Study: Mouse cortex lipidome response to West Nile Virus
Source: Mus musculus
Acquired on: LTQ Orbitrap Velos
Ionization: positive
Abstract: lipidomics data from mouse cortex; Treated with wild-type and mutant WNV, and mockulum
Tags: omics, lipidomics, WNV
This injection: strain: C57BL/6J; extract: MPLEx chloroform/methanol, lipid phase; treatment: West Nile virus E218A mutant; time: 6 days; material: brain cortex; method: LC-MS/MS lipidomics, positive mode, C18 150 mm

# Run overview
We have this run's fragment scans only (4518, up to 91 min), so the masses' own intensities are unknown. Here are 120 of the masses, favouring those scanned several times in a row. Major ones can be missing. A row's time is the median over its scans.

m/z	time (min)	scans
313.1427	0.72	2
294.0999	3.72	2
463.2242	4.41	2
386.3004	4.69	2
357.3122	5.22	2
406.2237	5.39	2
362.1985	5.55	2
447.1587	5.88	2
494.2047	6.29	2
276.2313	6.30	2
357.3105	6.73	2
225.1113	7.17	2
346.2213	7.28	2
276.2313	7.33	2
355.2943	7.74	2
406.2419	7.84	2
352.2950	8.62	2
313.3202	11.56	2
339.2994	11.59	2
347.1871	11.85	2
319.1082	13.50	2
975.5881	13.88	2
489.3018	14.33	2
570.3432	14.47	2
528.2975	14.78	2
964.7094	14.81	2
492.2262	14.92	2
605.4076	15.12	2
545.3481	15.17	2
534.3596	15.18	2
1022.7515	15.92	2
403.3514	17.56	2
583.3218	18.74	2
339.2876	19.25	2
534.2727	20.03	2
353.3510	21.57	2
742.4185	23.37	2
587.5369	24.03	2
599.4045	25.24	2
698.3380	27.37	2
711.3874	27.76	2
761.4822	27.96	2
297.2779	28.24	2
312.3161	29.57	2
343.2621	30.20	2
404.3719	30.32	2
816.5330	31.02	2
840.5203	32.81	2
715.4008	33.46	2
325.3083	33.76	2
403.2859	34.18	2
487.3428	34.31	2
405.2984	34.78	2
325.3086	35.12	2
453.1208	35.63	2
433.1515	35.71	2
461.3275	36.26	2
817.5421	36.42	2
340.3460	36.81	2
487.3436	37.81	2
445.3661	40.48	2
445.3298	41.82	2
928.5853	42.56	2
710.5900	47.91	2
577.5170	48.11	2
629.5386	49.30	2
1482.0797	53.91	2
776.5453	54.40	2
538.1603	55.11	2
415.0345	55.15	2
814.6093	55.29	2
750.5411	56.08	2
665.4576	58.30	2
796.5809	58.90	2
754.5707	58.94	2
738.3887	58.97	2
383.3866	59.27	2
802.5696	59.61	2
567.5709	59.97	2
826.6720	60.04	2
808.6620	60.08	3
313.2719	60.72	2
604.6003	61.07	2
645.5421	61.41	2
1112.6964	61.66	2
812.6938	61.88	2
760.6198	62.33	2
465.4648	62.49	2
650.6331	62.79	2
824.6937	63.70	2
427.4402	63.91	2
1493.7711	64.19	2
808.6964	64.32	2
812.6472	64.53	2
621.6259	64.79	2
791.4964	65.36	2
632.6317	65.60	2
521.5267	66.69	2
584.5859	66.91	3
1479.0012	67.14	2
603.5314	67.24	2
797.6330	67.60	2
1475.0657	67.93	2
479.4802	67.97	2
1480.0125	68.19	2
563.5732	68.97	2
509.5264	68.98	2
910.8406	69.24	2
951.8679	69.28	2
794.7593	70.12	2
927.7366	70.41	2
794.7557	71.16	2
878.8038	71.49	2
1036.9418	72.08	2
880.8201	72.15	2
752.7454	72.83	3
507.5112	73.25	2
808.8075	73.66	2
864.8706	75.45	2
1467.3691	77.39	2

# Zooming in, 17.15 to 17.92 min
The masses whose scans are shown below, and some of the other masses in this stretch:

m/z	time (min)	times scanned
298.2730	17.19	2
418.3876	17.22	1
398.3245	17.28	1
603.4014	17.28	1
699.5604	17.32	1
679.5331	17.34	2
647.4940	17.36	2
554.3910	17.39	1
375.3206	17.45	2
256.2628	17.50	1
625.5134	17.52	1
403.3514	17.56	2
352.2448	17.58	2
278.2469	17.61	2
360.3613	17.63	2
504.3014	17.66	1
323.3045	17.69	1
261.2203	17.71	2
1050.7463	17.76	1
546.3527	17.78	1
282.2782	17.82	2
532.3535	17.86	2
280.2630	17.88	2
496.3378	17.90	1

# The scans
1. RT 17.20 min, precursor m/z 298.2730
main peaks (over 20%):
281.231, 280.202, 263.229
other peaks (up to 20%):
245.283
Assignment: The ion is C18H36NO2+. Much of the strong signal is not assigned to this ion.

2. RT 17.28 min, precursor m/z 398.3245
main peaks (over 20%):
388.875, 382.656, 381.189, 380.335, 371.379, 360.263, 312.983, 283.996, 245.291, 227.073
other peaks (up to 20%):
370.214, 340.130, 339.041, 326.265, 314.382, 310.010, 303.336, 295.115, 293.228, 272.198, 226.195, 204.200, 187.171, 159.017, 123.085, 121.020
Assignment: Best ion formula, uncertain: C23H44NO4+. A better scan would help confirm this.

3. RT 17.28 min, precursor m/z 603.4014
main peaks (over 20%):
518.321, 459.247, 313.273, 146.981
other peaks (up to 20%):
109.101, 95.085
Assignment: Small ions: 109.101 C8H13+, 95.085 C7H11+.

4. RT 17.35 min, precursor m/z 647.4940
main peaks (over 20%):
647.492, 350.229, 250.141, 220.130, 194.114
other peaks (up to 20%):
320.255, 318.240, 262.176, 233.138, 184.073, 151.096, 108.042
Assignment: Ion C36H68N2NaO6+, likely [M+Na]+ of C36H68N2O6; structure open. Estimated probability 0.76.
Peaks: m/z 108.042 C4H7NNaO+ | m/z 151.096 C6H15O4+ | m/z 194.114 C9H17NNaO2+ | m/z 220.130 C11H19NNaO2+ | m/z 233.138 C11H21O5+ | m/z 250.141 C12H21NNaO3+ | m/z 318.240 C18H33NNaO2+ | m/z 320.255 C18H35NNaO2+ | m/z 350.229 C18H33NNaO4+ | m/z 647.492 C36H68N2NaO6+ (precursor)

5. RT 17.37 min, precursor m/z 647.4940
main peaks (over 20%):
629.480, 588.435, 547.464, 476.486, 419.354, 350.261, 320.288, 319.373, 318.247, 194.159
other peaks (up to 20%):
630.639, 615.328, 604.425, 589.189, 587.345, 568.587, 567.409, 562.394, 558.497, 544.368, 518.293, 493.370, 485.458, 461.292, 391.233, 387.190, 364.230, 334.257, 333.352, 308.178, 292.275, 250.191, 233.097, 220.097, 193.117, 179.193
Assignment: Best ion formula, uncertain: C36H68N2NaO6+. A better scan would help confirm this.

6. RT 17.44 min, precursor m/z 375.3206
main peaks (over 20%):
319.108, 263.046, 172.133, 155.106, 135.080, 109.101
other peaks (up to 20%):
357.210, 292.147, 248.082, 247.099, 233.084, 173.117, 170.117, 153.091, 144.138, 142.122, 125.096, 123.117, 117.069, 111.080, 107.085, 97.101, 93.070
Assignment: Small ions: 173.117 C9H17O3+, 172.133 C9H18NO2+, 155.106 C9H15O2+, 144.138 C8H18NO+, 125.096 C8H13O+, 123.117 C9H15+, 117.069 C9H9+, 111.080 C7H11O+, 109.101 C8H13+, 107.085 C8H11+, 97.101 C7H13+, 93.070 C7H9+.

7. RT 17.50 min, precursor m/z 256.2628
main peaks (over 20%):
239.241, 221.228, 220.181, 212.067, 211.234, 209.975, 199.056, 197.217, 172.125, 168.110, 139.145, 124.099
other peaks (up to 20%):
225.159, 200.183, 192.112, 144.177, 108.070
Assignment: Best ion formula, uncertain: C16H34NO+.

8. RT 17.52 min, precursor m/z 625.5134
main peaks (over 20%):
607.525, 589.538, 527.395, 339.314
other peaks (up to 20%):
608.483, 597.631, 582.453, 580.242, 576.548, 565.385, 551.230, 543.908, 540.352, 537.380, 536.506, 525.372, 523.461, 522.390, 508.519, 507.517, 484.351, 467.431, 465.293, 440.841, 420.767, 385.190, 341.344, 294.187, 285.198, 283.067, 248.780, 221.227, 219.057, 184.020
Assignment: Best ion formula, uncertain: C36H69N2O6+. This ion alone may not settle the call.

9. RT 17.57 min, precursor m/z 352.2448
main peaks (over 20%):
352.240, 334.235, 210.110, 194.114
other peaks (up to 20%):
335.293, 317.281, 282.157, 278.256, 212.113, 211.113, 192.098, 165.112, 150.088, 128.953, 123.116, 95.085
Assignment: Losses from the precursor: H2O to 334.235. Small ions: 123.116 C9H15+, 95.085 C7H11+.

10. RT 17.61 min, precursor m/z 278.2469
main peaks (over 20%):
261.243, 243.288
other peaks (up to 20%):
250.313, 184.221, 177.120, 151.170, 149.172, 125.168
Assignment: Best ion formula, uncertain: C18H32NO+.

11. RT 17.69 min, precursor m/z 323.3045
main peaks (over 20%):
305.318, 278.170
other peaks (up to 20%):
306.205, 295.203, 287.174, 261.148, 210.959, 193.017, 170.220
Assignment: The ion is C20H39N2O+. A better scan would help confirm this. Much of the strong signal is not assigned to this ion.

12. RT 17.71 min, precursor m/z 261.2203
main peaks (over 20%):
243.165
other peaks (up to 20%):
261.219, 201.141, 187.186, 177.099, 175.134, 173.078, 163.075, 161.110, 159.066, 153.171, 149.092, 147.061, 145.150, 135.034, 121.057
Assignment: The ion is C18H29O+. A better scan would help confirm this. Much of the strong signal is not assigned to this ion.

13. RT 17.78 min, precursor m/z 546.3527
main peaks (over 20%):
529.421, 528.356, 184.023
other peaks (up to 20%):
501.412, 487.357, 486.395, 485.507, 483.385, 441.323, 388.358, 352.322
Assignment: The ion is C28H53NO7P+. A better scan would help confirm this. Much of the strong signal is not assigned to this ion.

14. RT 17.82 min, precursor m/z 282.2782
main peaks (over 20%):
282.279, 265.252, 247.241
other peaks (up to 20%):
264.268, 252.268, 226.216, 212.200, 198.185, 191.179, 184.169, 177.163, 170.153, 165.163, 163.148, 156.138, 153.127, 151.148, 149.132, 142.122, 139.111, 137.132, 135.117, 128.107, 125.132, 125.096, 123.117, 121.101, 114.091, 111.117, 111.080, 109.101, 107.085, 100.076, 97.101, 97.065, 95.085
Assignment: Tentatively the lipid FA 18:1 amide (C18H35NO, [M+H]+). Estimated probability 0.53.
Peaks: m/z 95.085 C7H11+ | m/z 97.065 C6H9O+ | m/z 97.101 C7H13+ | m/z 100.076 C5H10NO+ | m/z 107.085 C8H11+ | m/z 109.101 C8H13+ | m/z 111.080 C7H11O+ | m/z 111.117 C8H15+ | m/z 114.091 C6H12NO+ | m/z 121.101 C9H13+ | m/z 123.117 C9H15+ | m/z 125.096 C8H13O+ | m/z 125.132 C9H17+ | m/z 128.107 C7H14NO+ | m/z 135.117 C10H15+ | m/z 137.132 C10H17+ | m/z 139.111 C9H15O+ | m/z 142.122 C8H16NO+ | m/z 149.132 C11H17+ | m/z 151.148 C11H19+ | m/z 153.127 C10H17O+ | m/z 156.138 C9H18NO+ | m/z 165.163 C12H21+ | m/z 170.153 C10H20NO+ | m/z 184.169 C11H22NO+ | m/z 198.185 C12H24NO+ | m/z 212.200 C13H26NO+ | m/z 226.216 C14H28NO+ | m/z 247.241 C18H31+ | m/z 252.268 C17H34N+ | m/z 264.268 C18H34N+ | m/z 265.252 C18H33O+ | m/z 282.279 C18H36NO+ (precursor)

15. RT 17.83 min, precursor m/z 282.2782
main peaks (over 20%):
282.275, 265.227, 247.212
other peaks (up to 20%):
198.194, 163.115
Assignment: Best ion formula, uncertain: C18H36NO+.

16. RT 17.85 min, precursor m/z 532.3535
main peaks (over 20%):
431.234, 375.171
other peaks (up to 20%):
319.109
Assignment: Ranked ion formulas (unconfirmed): C31H51NO4P+, score 0.68. If right, neutral C31H50NO4P, [M+H]+. If C31H51NO4P+: peaks explained: 431.234 C25H36O4P+, 375.171 C21H28O4P+, 319.109 C17H20O4P+.

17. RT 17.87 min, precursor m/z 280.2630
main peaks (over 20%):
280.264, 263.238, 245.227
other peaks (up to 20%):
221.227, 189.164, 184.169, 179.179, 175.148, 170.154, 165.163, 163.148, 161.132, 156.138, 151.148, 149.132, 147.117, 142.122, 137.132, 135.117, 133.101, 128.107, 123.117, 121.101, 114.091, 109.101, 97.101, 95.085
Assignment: The ion is C18H34NO+. Estimated probability 1.00. Likely class: Fatty Acyls.
Peaks: m/z 95.085 C7H11+ | m/z 97.101 C7H13+ | m/z 109.101 C8H13+ | m/z 114.091 C6H12NO+ | m/z 121.101 C9H13+ | m/z 123.117 C9H15+ | m/z 128.107 C7H14NO+ | m/z 133.101 C10H13+ | m/z 135.117 C10H15+ | m/z 137.132 C10H17+ | m/z 142.122 C8H16NO+ | m/z 147.117 C11H15+ | m/z 149.132 C11H17+ | m/z 151.148 C11H19+ | m/z 156.138 C9H18NO+ | m/z 163.148 C12H19+ | m/z 165.163 C12H21+ | m/z 170.154 C10H20NO+ | m/z 179.179 C13H23+ | m/z 184.169 C11H22NO+ | m/z 221.227 C16H29+ | m/z 245.227 C18H29+ | m/z 280.264 C18H34NO+ (precursor)

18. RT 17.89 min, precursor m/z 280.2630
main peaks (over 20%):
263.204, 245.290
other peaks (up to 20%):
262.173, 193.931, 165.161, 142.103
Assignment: The ion is C18H34NO+. A better scan would help confirm this. Much of the strong signal is not assigned to this ion.

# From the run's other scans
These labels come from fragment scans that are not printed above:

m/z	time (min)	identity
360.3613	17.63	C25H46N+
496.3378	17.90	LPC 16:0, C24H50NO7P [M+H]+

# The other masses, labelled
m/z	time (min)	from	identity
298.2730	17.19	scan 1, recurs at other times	probably C18H36NO2+ (the spectrum may be mixed) (perhaps background, or a peak's tail)
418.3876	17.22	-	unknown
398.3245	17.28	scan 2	tentatively C23H44NO4+
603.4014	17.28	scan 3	unknown
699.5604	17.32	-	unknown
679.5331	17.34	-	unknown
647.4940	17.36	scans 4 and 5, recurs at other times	probably C36H68N2O6 [M+Na]+ (perhaps background, or a peak's tail)
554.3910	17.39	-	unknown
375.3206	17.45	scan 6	unknown
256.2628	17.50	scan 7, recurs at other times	tentatively C16H34NO+ (perhaps background, or a peak's tail)
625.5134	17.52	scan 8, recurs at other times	tentatively C36H69N2O6+ (perhaps background, or a peak's tail)
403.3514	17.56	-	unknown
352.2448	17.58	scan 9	unknown
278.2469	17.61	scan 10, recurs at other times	tentatively C18H32NO+ (perhaps background, or a peak's tail)
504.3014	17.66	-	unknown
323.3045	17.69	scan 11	probably C20H39N2O+ (the spectrum may be mixed)
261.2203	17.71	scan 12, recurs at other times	probably C18H29O+ (the spectrum may be mixed) (perhaps background, or a peak's tail)
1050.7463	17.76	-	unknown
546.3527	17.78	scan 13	probably C28H53NO7P+ (the spectrum may be mixed)
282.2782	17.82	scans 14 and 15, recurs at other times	tentatively FA 18:1 amide, C18H35NO [M+H]+, usually a lab contaminant (perhaps background, or a peak's tail)
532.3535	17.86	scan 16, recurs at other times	unknown (perhaps background, or a peak's tail)
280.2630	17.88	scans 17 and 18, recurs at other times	C18H34NO+ (perhaps background, or a peak's tail)